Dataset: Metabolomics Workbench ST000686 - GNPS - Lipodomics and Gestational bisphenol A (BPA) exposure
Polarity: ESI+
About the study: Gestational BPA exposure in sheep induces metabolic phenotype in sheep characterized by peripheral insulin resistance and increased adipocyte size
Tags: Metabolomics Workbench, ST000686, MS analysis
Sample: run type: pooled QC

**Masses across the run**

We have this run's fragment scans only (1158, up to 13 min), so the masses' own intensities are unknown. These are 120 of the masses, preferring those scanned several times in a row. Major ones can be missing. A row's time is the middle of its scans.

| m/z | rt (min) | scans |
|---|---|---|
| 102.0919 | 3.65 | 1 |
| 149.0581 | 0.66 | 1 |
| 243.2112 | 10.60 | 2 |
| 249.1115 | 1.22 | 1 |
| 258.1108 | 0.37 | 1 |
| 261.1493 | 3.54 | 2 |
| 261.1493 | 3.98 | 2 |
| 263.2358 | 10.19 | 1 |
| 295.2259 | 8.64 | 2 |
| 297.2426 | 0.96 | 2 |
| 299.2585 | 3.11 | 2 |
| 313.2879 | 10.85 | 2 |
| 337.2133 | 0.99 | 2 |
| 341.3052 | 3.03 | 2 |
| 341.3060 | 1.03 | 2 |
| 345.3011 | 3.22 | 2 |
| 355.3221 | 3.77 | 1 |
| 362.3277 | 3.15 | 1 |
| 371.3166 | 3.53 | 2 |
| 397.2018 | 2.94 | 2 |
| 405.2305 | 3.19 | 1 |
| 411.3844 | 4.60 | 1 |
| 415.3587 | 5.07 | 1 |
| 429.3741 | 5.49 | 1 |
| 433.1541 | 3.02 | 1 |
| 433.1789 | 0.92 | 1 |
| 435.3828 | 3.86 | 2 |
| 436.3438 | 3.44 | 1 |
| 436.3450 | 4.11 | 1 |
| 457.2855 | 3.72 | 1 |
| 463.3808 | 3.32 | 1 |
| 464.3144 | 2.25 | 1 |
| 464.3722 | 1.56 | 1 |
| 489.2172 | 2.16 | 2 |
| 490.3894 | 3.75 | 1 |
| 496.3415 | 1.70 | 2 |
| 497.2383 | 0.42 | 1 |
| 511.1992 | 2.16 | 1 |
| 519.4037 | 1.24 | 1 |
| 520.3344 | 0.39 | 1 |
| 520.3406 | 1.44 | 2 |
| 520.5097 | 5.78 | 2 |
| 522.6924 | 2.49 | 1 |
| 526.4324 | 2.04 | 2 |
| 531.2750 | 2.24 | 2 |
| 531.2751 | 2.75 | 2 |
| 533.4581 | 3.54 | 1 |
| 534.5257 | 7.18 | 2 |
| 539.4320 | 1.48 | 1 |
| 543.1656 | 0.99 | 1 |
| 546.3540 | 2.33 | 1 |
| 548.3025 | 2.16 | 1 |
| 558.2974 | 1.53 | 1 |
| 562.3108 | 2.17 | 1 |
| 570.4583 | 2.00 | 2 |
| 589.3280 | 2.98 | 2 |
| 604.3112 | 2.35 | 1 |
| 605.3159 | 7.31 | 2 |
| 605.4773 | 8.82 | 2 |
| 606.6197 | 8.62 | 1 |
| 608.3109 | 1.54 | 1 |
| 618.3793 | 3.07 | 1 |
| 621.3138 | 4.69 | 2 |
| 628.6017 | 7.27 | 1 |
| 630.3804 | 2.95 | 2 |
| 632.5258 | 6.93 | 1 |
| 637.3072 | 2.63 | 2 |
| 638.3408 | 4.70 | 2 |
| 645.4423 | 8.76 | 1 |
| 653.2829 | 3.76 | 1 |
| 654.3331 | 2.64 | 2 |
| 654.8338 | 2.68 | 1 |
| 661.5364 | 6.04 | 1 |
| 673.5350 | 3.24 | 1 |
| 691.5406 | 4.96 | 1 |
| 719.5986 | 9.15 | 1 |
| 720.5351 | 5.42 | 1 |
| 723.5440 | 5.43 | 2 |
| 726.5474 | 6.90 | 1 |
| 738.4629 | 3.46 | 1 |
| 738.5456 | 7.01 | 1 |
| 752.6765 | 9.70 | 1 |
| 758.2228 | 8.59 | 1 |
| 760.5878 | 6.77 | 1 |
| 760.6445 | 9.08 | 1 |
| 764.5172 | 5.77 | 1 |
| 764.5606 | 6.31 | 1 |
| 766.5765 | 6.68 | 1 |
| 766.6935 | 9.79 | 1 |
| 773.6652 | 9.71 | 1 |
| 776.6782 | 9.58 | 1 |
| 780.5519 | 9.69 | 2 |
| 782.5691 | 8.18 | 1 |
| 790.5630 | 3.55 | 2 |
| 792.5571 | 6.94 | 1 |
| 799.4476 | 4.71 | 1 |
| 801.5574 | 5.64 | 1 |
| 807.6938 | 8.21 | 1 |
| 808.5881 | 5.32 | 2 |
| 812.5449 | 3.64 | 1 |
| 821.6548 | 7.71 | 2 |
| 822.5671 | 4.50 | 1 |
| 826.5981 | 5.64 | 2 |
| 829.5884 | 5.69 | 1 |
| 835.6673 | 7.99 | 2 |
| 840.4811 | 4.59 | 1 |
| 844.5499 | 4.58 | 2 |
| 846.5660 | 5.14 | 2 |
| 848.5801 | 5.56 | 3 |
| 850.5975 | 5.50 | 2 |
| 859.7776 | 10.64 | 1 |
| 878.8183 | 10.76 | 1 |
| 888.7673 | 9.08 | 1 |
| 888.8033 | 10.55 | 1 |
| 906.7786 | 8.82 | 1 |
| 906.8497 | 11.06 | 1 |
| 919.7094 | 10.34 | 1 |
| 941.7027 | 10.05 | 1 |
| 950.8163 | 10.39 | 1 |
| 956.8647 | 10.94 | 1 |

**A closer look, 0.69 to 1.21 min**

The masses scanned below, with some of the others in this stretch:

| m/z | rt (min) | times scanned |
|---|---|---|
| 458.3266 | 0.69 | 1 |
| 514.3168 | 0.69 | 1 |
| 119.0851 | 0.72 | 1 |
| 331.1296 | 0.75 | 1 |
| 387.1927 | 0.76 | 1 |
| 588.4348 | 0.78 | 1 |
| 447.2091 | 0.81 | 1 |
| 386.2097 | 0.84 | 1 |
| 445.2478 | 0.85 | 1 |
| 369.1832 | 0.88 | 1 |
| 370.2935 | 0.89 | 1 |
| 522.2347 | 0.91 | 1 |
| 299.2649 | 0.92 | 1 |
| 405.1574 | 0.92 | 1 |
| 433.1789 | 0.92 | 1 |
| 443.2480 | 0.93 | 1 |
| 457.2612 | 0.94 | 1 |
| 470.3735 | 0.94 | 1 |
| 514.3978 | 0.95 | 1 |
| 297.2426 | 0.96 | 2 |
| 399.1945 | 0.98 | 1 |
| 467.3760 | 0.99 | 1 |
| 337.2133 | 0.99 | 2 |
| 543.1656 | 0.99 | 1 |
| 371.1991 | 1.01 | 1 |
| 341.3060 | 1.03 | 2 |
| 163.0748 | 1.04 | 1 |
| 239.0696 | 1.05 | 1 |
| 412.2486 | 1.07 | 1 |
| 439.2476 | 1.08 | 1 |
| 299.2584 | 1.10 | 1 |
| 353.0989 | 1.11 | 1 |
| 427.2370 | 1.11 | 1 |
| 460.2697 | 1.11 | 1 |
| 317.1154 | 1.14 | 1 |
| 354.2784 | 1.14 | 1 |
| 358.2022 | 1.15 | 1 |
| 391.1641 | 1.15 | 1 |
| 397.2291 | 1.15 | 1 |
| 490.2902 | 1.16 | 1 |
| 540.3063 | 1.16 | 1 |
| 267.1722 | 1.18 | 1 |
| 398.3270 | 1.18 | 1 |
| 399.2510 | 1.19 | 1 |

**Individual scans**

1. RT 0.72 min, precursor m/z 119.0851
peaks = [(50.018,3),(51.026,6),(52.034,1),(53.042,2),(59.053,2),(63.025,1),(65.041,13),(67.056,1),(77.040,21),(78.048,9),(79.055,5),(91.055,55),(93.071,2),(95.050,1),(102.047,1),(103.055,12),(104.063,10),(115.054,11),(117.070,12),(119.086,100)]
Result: The ion is C9H11+. Estimated probability 1.00. Class: Benzene and substituted derivatives.
Assigned peaks: m/z 78.048 C6H6+•; m/z 79.055 C6H7+ loss of C3H4; m/z 91.055 C7H7+ loss of C2H4; m/z 103.055 C8H7+ loss of CH4; m/z 104.063 C8H8+•; m/z 119.086 C9H11+ precursor

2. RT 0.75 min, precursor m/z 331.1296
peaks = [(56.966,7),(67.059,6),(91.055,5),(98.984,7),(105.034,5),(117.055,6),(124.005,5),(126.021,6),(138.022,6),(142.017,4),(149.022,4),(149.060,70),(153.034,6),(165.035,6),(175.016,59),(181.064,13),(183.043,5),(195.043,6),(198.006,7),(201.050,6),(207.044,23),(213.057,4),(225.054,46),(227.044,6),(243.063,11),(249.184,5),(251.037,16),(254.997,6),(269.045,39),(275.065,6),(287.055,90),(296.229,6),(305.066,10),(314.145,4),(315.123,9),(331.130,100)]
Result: Small ions: 117.055 C5H9O3+, 91.055 C7H7+.

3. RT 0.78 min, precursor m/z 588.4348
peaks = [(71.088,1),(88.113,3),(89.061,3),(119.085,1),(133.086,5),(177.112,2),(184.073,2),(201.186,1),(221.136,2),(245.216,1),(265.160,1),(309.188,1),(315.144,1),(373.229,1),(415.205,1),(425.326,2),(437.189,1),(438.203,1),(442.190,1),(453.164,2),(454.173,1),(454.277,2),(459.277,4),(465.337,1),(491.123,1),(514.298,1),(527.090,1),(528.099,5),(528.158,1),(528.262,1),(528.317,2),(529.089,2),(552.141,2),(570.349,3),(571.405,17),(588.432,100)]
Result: Small ions: 89.061 C4H9O2+, 88.113 C5H14N+.

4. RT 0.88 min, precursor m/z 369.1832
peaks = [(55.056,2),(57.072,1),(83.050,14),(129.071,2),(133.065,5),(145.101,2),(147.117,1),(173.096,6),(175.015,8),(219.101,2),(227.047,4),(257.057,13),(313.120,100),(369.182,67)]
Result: Tentative composition C21H25N2O4+. Estimated probability 0.73.
Assigned peaks: m/z 83.050 C5H7O+; m/z 133.065 C9H9O+; m/z 173.096 C12H13O+; m/z 227.047 C12H7N2O3+; m/z 257.057 C13H9N2O4+; m/z 313.120 C17H17N2O4+ loss of C4H8; m/z 369.182 C21H25N2O4+ precursor

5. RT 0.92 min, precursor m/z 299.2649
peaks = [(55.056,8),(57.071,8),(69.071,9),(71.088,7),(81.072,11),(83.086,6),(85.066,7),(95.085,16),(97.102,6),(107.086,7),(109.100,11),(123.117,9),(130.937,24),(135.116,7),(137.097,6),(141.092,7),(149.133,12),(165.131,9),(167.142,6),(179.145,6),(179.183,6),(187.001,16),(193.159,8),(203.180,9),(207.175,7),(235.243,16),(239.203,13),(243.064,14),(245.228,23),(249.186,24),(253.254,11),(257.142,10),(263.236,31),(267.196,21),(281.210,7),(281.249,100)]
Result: Small ions: 97.102 C7H13+, 95.085 C7H11+, 83.086 C6H11+, 69.071 C5H9+.

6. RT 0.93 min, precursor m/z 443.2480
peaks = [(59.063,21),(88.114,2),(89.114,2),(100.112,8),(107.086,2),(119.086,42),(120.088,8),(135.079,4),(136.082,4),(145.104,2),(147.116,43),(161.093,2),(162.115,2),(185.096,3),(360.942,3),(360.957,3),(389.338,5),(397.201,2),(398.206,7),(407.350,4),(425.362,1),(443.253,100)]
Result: Small ions: 119.086 C9H11+, 100.112 C6H14N+.

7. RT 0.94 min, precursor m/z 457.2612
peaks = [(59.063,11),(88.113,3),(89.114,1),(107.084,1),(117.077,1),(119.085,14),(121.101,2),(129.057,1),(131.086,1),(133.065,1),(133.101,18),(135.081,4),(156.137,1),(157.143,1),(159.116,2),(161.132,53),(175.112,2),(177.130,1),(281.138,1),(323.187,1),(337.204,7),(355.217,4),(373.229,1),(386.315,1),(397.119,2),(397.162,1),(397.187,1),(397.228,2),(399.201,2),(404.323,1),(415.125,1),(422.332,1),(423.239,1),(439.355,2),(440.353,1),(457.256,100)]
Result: Small ions: 161.132 C12H17+, 133.101 C10H13+, 119.085 C9H11+, 88.113 C5H14N+. Ranked ion formulas (unconfirmed): C28H33N4O2+, score 0.11. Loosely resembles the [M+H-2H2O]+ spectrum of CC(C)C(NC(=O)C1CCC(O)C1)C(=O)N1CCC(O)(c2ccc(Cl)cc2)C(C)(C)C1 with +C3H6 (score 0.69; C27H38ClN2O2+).

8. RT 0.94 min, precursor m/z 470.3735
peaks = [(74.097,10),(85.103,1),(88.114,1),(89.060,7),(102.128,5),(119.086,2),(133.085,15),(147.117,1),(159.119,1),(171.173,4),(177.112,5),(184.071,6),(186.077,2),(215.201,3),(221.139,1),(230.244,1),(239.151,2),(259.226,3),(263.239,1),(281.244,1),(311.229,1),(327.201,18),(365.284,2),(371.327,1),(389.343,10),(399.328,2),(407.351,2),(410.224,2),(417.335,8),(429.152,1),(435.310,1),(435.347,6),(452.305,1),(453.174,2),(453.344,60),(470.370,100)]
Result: Ion C23H52NO8+, likely [M+NH4]+ of C23H48O8; structure open. Estimated probability 0.97. Class: Organooxygen compounds.
Assigned peaks: m/z 89.060 C4H9O2+; m/z 133.085 C6H13O3+; m/z 177.112 C8H17O4+; m/z 215.201 C13H27O2+; m/z 327.201 C14H31O8+; m/z 453.344 C23H49O8+ loss of NH3; m/z 470.370 C23H52NO8+ precursor
Ranked candidates for C23H48O8 [M+NH4]+: CCCCCCCCCOCCOCCOCCOCCOCCOCCOCCO 45%; other 55%

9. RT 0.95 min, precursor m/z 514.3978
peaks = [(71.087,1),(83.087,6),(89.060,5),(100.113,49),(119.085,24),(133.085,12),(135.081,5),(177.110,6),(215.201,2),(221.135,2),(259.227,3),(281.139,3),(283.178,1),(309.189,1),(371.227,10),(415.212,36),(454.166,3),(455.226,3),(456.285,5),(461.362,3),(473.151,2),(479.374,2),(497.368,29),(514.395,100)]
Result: Small ions: 119.085 C9H11+, 100.113 C6H14N+, 89.060 C4H9O2+.

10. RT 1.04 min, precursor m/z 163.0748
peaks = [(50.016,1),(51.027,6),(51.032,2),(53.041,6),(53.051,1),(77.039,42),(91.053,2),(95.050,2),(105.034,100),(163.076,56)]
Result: The ion is C10H11O2+. Estimated probability 1.00.
Assigned peaks: m/z 77.039 C6H5+ loss of C4H6O2; m/z 105.034 C7H5O+ loss of C3H6O; m/z 163.076 C10H11O2+ precursor
Ranked candidates: Allyl benzoate, C=CCOC(=O)c1ccccc1 as [M+H]+ 32%; Benzoylacetone, CC(=O)CC(=O)c1ccccc1 as [M+H]+ 7%; cyclopropyl benzoate, O=C(OC1CC1)c1ccccc1 as [M+H]+ 4%; 3-hydroxypropyl benzoate, O=C(OCCCO)c1ccccc1 as [M+H-H2O]+ 3%; 2-hydroxypropyl benzoate, CC(O)COC(=O)c1ccccc1 as [M+H-H2O]+ 3%; other 51%

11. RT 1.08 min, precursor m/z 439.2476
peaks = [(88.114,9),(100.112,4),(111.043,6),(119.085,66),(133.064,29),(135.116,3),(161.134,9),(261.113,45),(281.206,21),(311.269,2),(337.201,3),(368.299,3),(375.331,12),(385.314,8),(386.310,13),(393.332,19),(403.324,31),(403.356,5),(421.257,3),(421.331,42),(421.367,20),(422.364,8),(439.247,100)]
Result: Small ions: 119.085 C9H11+, 100.112 C6H14N+.

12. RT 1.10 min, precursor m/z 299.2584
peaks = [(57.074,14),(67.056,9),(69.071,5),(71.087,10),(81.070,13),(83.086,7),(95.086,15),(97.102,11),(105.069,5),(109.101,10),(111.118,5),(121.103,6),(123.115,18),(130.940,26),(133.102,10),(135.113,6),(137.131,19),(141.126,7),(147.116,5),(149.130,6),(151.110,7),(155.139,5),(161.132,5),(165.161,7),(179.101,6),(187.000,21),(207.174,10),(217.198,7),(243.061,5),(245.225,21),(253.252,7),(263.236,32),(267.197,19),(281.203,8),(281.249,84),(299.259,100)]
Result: Ion C18H35O3+, likely [M+H]+ of C18H34O3; structure open. Estimated probability 0.94. Class: Fatty Acyls.
Assigned peaks: m/z 69.071 C5H9+; m/z 81.070 C6H9+; m/z 83.086 C6H11+; m/z 95.086 C7H11+; m/z 97.102 C7H13+; m/z 109.101 C8H13+; m/z 133.102 C10H13+; m/z 147.116 C11H15+; m/z 161.132 C12H17+; m/z 245.225 C18H29+ loss of 3 H2O; m/z 253.252 C17H33O+ loss of CH2O2; m/z 263.236 C18H31O+ loss of 2 H2O; m/z 281.249 C18H33O2+ loss of H2O; m/z 299.259 C18H35O3+ precursor
Ranked candidates for C18H34O3 [M+H]+: 10-Oxooctadecanoic acid, CCCCCCCCC(=O)CCCCCCCCC(=O)O 16%; FA 18:1+1O, CCCCCCCCC1OC1CCCCCCCC(=O)O 7%; 9-Oxooctadecanoic acid, CCCCCCCCCC(=O)CCCCCCCC(=O)O 4%; 8-oxo-octadecanoic acid, CCCCCCCCCCC(=O)CCCCCCC(=O)O 4%; other 69%

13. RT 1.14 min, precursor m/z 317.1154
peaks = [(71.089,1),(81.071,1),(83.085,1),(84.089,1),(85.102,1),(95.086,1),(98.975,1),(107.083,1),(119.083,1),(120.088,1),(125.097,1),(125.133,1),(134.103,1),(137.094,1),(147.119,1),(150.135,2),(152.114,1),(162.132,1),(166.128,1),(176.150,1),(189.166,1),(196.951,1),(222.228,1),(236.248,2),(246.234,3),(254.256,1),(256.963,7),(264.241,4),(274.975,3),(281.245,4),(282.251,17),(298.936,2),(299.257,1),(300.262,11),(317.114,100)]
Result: Small ions: 125.133 C9H17+, 125.097 C8H13O+, 85.102 C6H13+, 83.085 C6H11+.

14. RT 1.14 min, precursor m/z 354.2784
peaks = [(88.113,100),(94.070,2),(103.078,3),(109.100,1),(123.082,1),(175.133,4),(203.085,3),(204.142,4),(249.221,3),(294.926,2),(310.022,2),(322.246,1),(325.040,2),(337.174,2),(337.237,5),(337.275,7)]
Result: Small ions: 88.113 C5H14N+. Ranked ion formulas (unconfirmed): C24H36NO+, score 0.71. Top candidate: [M+H]+ of C24H35NO.

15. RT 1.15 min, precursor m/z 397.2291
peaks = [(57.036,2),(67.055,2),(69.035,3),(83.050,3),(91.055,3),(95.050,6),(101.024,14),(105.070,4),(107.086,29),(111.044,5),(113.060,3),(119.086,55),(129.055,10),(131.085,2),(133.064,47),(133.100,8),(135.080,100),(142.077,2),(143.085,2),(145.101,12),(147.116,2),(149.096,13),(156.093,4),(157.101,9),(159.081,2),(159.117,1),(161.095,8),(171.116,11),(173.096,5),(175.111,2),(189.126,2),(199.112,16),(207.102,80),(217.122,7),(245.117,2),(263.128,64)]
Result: Small ions: 157.101 C12H13+, 145.101 C11H13+, 119.086 C9H11+, 107.086 C8H11+, 101.024 C4H5O3+, 95.050 C6H7O+.

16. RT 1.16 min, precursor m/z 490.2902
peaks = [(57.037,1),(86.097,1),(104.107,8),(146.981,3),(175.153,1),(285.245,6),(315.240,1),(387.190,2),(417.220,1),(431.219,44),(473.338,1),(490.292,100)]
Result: [M+Na]+ of LPC 14:0, C22H46NO7P; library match, given at the level the spectrum supports. The spectrum gives chain length, not branching or attachment site. Class: lysophosphatidylcholine.
Assigned peaks: m/z 86.097 C5H12N+; m/z 104.107 C5H14NO+; m/z 146.981 C2H5NaO4P+; m/z 285.245 C20H31N+•; m/z 387.190 C17H33NaO6P+; m/z 431.219 C19H37NaO7P+ loss of C3H9N; m/z 490.292 C22H46NNaO7P+ precursor

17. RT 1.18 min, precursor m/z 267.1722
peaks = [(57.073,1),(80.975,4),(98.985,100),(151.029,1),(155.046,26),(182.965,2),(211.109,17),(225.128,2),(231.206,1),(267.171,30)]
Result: Best structure, with high confidence: Tributyl phosphate, CCCCOP(=O)(OCCCC)OCCCC (C12H27O4P, [M+H]+). Estimated probability 0.92. Class: Organic phosphoric acids and derivatives.
Assigned peaks: m/z 98.985 H4O4P+; m/z 155.046 C4H12O4P+; m/z 211.109 C8H20O4P+ from *OP(=O)(OCCCC)OCCCC; m/z 267.171 C12H28O4P+ precursor
Ranked candidates for C12H27O4P [M+H]+: Tributyl phosphate, CCCCOP(=O)(OCCCC)OCCCC 92%; other 8%

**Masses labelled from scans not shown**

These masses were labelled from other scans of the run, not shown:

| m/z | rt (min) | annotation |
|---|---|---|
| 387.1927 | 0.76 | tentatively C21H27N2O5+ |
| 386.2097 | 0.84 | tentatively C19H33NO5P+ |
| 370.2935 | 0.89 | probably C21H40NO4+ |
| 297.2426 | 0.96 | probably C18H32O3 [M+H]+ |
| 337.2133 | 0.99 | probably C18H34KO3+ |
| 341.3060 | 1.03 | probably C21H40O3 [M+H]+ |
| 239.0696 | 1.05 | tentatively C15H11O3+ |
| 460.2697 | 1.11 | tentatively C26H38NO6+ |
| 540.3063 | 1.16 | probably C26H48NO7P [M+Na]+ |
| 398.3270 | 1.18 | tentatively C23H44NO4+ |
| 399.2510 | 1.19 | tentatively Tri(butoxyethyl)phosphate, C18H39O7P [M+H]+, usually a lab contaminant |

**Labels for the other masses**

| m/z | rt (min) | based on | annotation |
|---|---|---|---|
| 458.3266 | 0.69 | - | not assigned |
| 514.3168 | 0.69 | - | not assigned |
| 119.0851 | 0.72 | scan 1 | C9H11+ |
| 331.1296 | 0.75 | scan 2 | not assigned |
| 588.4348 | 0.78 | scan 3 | not assigned |
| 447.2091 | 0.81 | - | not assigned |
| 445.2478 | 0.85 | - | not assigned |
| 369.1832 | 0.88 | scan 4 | tentatively C21H25N2O4+ |
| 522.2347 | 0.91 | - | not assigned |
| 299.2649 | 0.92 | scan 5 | not assigned |
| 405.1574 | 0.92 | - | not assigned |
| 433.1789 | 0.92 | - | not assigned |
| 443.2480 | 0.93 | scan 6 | not assigned |
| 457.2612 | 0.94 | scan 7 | not assigned |
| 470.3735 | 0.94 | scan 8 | probably C23H48O8 [M+NH4]+ |
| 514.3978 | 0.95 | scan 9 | not assigned |
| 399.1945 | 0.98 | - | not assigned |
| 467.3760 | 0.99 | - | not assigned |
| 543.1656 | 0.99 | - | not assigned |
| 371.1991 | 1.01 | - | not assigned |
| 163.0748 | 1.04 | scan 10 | C10H11O2+ |
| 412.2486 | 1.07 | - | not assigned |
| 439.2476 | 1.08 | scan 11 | not assigned |
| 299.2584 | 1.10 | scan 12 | probably C18H34O3 [M+H]+ |
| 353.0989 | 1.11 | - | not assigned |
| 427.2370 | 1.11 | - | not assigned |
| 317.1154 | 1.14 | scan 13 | not assigned |
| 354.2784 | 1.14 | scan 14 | not assigned |
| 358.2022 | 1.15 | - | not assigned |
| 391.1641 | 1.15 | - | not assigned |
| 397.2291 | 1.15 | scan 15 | not assigned |
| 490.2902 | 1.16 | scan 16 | putatively LPC 14:0, C22H46NO7P [M+Na]+ |
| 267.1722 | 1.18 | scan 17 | Tributyl phosphate, C12H27O4P [M+H]+, usually a lab contaminant |